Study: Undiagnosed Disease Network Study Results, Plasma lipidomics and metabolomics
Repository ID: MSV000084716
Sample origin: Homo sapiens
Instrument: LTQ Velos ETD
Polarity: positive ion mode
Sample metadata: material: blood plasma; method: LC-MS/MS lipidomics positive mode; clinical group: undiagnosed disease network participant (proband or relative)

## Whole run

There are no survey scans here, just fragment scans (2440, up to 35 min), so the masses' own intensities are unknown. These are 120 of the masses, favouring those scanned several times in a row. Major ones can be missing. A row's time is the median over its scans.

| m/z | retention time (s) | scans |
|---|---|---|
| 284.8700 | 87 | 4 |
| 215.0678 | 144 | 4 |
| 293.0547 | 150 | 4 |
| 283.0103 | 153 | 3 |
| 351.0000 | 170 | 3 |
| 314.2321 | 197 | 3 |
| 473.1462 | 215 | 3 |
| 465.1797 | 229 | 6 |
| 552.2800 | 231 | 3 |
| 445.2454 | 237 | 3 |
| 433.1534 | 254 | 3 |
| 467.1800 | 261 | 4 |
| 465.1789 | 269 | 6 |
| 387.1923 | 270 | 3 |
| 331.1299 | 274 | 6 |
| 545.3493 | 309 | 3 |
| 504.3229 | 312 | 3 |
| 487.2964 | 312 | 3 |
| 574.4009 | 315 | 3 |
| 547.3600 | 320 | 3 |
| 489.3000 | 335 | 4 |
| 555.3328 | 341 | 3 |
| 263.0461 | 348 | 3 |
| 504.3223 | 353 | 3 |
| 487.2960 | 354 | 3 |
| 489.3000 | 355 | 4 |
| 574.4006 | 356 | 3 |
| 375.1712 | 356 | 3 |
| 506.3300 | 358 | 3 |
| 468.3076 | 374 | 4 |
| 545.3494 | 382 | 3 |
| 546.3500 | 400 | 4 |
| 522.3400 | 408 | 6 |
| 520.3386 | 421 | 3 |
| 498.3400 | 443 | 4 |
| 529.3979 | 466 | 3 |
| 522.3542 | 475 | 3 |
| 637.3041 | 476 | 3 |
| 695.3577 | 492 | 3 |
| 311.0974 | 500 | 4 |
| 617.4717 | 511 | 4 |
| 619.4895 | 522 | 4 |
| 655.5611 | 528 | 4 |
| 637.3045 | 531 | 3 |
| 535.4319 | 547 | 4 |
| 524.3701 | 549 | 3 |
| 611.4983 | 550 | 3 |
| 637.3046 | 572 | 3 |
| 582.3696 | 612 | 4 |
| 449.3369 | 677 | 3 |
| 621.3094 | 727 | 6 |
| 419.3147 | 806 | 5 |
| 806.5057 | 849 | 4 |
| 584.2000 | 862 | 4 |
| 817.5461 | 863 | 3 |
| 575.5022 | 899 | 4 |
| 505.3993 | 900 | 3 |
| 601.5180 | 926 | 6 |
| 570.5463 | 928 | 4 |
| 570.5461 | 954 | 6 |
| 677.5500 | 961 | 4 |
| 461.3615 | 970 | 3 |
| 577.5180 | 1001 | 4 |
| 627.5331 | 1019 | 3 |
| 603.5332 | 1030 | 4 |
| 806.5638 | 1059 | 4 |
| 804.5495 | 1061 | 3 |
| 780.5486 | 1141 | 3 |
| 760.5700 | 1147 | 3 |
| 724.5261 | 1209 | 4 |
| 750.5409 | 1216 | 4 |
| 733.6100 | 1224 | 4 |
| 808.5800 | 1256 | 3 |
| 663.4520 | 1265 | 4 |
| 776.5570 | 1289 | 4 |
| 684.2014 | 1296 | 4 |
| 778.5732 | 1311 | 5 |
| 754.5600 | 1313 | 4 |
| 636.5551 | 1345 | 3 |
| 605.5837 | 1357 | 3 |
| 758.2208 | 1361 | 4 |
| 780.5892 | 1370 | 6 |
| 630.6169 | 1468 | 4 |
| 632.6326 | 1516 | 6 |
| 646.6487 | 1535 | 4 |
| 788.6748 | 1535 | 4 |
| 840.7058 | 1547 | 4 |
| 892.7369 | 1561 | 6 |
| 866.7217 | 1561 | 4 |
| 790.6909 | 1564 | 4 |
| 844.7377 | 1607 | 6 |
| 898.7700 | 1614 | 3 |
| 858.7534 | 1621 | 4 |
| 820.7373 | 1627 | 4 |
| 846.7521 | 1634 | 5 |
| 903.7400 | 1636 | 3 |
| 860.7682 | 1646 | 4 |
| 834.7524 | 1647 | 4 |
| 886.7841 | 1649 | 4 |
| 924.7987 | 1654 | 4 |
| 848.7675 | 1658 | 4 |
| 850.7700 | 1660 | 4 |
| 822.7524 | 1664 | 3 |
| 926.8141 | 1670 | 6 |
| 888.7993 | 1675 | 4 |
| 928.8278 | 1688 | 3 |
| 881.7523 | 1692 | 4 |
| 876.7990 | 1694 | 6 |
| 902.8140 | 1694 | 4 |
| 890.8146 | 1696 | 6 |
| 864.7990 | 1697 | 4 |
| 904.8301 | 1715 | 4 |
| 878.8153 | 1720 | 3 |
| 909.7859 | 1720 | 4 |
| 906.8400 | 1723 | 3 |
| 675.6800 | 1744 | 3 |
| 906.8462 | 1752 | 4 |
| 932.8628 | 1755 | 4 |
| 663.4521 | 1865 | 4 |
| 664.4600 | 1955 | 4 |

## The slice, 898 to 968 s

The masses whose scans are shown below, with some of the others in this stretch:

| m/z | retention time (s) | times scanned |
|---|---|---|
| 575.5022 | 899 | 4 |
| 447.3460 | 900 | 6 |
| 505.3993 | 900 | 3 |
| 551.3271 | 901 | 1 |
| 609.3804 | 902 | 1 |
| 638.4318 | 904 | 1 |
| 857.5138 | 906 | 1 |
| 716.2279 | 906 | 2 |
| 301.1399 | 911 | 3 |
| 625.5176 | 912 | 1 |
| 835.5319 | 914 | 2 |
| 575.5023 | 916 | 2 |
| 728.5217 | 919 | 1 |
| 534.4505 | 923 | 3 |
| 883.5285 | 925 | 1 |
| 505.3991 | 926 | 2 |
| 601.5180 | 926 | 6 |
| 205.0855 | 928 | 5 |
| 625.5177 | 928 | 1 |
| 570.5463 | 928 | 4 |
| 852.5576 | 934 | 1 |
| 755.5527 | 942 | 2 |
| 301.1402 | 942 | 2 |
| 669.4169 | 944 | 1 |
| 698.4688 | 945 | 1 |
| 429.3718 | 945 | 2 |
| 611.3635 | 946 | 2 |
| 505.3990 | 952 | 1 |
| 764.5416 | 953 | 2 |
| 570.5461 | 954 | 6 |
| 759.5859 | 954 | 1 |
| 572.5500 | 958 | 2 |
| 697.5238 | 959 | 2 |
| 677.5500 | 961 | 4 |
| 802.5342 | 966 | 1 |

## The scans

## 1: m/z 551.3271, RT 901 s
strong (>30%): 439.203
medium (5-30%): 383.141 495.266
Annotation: Tentatively bis(2,4-ditert-butylphenyl) phenyl phosphate, CC(C)(C)c1ccc(OP(=O)(Oc2ccccc2)Oc2ccc(C(C)(C)C)cc2C(C)(C)C)c(C(C)(C)C)c1 (C34H47O4P, [M+H]+).
Peaks: 495.266: C30H40O4P+ (loss of C4H8) | 439.203: C26H32O4P+ (loss of C8H16) | 383.141: C22H24O4P+ (loss of C12H24)
Structure candidates for C34H47O4P [M+H]+, most likely first: 55% bis(2,4-ditert-butylphenyl) phenyl phosphate, CC(C)(C)c1ccc(OP(=O)(Oc2ccccc2)Oc2ccc(C(C)(C)C)cc2C(C)(C)C)c(C(C)(C)C)c1 | 45% not listed

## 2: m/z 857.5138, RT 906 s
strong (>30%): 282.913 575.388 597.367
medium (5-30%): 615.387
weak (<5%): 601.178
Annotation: Ion formula probably C43H79NaO13P+. This scan alone may not settle the call.

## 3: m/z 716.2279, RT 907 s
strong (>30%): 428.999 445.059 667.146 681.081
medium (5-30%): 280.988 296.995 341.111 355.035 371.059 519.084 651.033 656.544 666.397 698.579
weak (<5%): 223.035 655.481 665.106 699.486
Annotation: Likely siloxane background ion. This scan alone may not settle the call.

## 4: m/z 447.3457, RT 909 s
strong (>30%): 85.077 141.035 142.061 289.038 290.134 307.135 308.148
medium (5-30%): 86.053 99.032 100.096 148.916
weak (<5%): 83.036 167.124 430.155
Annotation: Ion formula probably C28H47O4+. This scan alone may not settle the call. Some main peaks are unassigned, so the spectrum may be mixed.

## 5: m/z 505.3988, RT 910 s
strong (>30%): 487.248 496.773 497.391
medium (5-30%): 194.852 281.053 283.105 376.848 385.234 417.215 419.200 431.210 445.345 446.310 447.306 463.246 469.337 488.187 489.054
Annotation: Ion formula probably C30H53N2O4+. This scan alone may not settle the call. Some main peaks are unassigned, so the spectrum may be mixed.

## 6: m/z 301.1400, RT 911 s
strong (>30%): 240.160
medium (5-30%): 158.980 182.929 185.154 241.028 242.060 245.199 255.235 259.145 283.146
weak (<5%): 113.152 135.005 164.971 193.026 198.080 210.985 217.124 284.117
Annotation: The ion is C16H22NaO4+. Another ion of the same compound would help confirm this.

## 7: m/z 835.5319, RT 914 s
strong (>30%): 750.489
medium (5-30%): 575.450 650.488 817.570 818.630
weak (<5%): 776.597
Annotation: Ion formula probably C43H80O13P+. This scan alone may not settle the call.

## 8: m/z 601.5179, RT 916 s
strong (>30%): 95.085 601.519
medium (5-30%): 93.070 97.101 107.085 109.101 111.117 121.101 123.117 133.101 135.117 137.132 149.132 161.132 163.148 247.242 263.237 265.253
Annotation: Likely formula C39H70O5 ([M+H-H2O]+, ion C39H69O4+).
Peaks: 601.519: C39H69O4+ precursor | 265.253: C18H33O+ | 263.237: C18H31O+ | 247.242: C18H31+ | 163.148: C12H19+ | 161.132: C12H17+ | 149.132: C11H17+ | 137.132: C10H17+ | 135.117: C10H15+ | 133.101: C10H13+ | 123.117: C9H15+ | 121.101: C9H13+ | 111.117: C8H15+ | 109.101: C8H13+ | 107.085: C8H11+ | 97.101: C7H13+ | 95.085: C7H11+ | 93.070: C7H9+

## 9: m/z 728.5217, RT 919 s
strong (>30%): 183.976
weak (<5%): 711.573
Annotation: Ion formula probably C40H75NO8P+.

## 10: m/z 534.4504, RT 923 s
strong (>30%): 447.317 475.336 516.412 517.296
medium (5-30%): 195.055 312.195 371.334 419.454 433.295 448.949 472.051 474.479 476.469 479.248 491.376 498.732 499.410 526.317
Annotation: Ion formula probably C33H60NO4+. Some main peaks are unassigned, so the spectrum may be mixed.

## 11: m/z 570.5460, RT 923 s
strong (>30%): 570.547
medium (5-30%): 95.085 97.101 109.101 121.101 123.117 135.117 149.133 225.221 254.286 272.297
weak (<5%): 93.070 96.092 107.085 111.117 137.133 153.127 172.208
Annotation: Low-mass fragments fit 153.127 C10H17O+, 149.133 C11H17+, 137.133 C10H17+, 135.117 C10H15+, 123.117 C9H15+, 121.101 C9H13+, 111.117 C8H15+, 109.101 C8H13+, 107.085 C8H11+, 97.101 C7H13+, 95.085 C7H11+, 93.070 C7H9+.

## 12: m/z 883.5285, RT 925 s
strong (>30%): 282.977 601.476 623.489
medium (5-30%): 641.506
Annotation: A weak lead: PI 38:6, C47H79O13P, [M+H]+. This scan alone may not settle the call.
Peaks: 641.506: C41H70O3P+ | 623.489: C37H67O7+ | 601.476: C38H66O3P+

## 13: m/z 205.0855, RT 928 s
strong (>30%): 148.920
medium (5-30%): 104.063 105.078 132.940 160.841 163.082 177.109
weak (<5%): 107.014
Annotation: Ion formula probably C12H13O3+. This scan alone may not settle the call. Some main peaks are unassigned, so the spectrum may be mixed.

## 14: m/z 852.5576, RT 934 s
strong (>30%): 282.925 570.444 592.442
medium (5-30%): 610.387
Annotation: Ion formula probably C43H83NO13P+. Another ion of the same compound would help confirm this. Some main peaks are unassigned, so the spectrum may be mixed.

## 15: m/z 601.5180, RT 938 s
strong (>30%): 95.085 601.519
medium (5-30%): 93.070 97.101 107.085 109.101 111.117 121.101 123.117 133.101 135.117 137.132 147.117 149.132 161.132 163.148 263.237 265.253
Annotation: Likely formula C39H70O5 ([M+H-H2O]+, ion C39H69O4+).
Peaks: 601.519: C39H69O4+ precursor | 265.253: C18H33O+ | 263.237: C18H31O+ | 163.148: C12H19+ | 161.132: C12H17+ | 149.132: C11H17+ | 147.117: C11H15+ | 137.132: C10H17+ | 135.117: C10H15+ | 133.101: C10H13+ | 123.117: C9H15+ | 121.101: C9H13+ | 111.117: C8H15+ | 109.101: C8H13+ | 107.085: C8H11+ | 97.101: C7H13+ | 95.085: C7H11+ | 93.070: C7H9+

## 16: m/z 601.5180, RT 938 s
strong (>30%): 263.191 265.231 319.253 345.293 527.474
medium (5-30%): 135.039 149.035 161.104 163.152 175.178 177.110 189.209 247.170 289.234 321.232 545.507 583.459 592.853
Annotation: Ion formula probably C39H69O4+. This scan alone may not settle the call. Some main peaks are unassigned, so the spectrum may be mixed.

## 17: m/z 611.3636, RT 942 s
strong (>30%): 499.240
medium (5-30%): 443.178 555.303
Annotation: Ion formula probably C40H52O3P+.
Peaks: 555.303: C36H44O3P+ (loss of C4H8) | 499.240: C32H36O3P+ (loss of C8H16) | 443.178: C28H28O3P+ (loss of C12H24)
Structure candidates for C40H51O3P [M+H]+, most likely first: 10% CC(C)(C)c1ccc(OP(Oc2ccc(-c3ccccc3)cc2)Oc2ccc(C(C)(C)C)cc2C(C)(C)C)c(C(C)(C)C)c1 (in silico) | 90% not listed

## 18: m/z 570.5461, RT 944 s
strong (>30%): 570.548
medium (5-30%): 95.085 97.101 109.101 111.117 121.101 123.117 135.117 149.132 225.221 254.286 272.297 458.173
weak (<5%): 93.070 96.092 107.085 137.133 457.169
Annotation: Low-mass fragments fit 149.132 C11H17+, 137.133 C10H17+, 135.117 C10H15+, 123.117 C9H15+, 121.101 C9H13+, 111.117 C8H15+, 109.101 C8H13+, 107.085 C8H11+, 97.101 C7H13+, 95.085 C7H11+, 93.070 C7H9+.

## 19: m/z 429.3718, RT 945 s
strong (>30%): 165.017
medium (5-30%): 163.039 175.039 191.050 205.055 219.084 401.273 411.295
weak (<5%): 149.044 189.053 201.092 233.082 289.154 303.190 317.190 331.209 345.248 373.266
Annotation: The ion is C29H49O2+. This scan alone may not settle the call. Some main peaks are unassigned, so the spectrum may be mixed.

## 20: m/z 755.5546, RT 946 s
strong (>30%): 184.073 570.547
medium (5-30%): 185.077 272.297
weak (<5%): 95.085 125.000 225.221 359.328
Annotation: Ranked ion formulas (unconfirmed): C45H75N2O7+, score 0.14.

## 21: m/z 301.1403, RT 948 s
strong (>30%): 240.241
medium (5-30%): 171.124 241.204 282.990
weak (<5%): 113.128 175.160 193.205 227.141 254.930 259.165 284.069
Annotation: Ion formula probably C16H22NaO4+. This scan alone may not settle the call.

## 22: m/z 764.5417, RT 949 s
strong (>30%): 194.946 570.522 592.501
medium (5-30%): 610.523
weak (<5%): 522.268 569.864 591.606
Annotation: Ion formula probably C40H79NO10P+. This scan alone may not settle the call.

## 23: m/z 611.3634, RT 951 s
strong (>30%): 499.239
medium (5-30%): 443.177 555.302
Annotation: Ion formula probably C40H52O3P+.
Peaks: 555.302: C36H44O3P+ (loss of C4H8) | 499.239: C32H36O3P+ (loss of C8H16) | 443.177: C28H28O3P+ (loss of C12H24)
Structure candidates for C40H51O3P [M+H]+, most likely first: 10% CC(C)(C)c1ccc(OP(Oc2ccc(-c3ccccc3)cc2)Oc2ccc(C(C)(C)C)cc2C(C)(C)C)c(C(C)(C)C)c1 (in silico) | 90% not listed

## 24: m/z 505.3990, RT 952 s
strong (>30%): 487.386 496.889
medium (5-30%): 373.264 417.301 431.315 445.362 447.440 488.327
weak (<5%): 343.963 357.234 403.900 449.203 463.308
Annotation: Ion formula probably C30H53N2O4+. This scan alone may not settle the call. Some main peaks are unassigned, so the spectrum may be mixed.

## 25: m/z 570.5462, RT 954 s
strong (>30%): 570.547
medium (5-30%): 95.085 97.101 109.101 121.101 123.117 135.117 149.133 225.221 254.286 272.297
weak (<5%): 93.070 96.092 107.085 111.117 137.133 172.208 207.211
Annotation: Low-mass fragments fit 149.133 C11H17+, 137.133 C10H17+, 135.117 C10H15+, 123.117 C9H15+, 121.101 C9H13+, 111.117 C8H15+, 109.101 C8H13+, 107.085 C8H11+, 97.101 C7H13+, 95.085 C7H11+, 93.070 C7H9+.

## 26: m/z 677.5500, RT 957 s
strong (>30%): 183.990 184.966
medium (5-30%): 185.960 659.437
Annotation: Likely inorganic or metal-containing ion. This scan alone may not settle the call.

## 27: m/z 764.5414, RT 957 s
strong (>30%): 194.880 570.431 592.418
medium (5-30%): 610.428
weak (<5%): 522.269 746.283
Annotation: Ion formula probably C40H79NO10P+. This scan alone may not settle the call.

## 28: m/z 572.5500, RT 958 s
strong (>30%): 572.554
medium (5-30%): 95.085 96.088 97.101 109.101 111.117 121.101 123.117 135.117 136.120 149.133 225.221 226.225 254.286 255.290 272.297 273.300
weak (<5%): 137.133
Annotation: Low-mass fragments fit 149.133 C11H17+, 137.133 C10H17+, 135.117 C10H15+, 123.117 C9H15+, 121.101 C9H13+, 111.117 C8H15+, 109.101 C8H13+, 97.101 C7H13+, 95.085 C7H11+.

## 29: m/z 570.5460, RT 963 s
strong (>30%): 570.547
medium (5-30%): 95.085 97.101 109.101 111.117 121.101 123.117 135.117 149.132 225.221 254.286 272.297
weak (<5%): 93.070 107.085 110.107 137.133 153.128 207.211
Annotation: Low-mass fragments fit 153.128 C10H17O+, 149.132 C11H17+, 137.133 C10H17+, 135.117 C10H15+, 123.117 C9H15+, 121.101 C9H13+, 111.117 C8H15+, 109.101 C8H13+, 107.085 C8H11+, 97.101 C7H13+, 95.085 C7H11+, 93.070 C7H9+.

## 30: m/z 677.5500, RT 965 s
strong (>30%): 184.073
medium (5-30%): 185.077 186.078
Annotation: Ion formula probably C37H76N2O6P+. What was isolated is the M+2 isotope of that ion.

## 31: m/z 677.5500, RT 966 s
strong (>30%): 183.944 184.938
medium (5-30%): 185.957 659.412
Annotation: Likely inorganic or metal-containing ion. This scan alone may not settle the call.

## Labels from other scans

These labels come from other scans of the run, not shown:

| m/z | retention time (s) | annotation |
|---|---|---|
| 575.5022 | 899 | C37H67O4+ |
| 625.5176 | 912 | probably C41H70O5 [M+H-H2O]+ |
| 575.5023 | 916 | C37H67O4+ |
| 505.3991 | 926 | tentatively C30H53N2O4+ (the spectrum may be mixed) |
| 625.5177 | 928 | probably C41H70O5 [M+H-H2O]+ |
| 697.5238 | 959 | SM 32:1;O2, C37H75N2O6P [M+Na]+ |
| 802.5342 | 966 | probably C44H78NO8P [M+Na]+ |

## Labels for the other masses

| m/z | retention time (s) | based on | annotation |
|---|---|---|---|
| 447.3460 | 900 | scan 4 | tentatively C28H47O4+ (the spectrum may be mixed) |
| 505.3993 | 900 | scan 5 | tentatively C30H53N2O4+ (the spectrum may be mixed) |
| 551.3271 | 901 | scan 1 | tentatively bis(2,4-ditert-butylphenyl) phenyl phosphate, C34H47O4P [M+H]+, usually a lab contaminant |
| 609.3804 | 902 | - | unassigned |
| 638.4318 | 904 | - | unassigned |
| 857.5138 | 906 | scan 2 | tentatively C43H79NaO13P+ |
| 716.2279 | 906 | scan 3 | probably a siloxane background ion |
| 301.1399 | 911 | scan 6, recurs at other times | probably C16H22NaO4+ (perhaps background, or a peak's tail) |
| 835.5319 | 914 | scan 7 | tentatively C43H80O13P+ |
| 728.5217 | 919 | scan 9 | tentatively C40H75NO8P+ |
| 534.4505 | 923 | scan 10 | tentatively C33H60NO4+ (the spectrum may be mixed) |
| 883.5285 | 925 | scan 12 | tentatively PI 38:6, C47H79O13P [M+H]+ |
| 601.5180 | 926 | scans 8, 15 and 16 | probably C39H70O5 [M+H-H2O]+ |
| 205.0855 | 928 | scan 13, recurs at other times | tentatively C12H13O3+ (the spectrum may be mixed) (perhaps background, or a peak's tail) |
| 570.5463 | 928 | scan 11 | unassigned |
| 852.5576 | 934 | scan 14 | tentatively C43H83NO13P+ (the spectrum may be mixed) |
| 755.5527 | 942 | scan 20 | unassigned |
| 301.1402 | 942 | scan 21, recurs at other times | tentatively C16H22NaO4+ (perhaps background, or a peak's tail) |
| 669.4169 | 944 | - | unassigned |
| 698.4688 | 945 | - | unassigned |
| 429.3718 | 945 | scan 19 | probably C29H49O2+ (the spectrum may be mixed) |
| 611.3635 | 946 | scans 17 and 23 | tentatively C40H52O3P+ |
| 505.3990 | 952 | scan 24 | tentatively C30H53N2O4+ (the spectrum may be mixed) |
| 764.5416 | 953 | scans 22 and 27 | tentatively C40H79NO10P+ |
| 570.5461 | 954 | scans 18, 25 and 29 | unassigned |
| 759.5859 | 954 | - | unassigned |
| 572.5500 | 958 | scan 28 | unassigned |
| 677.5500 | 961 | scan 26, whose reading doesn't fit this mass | unassigned |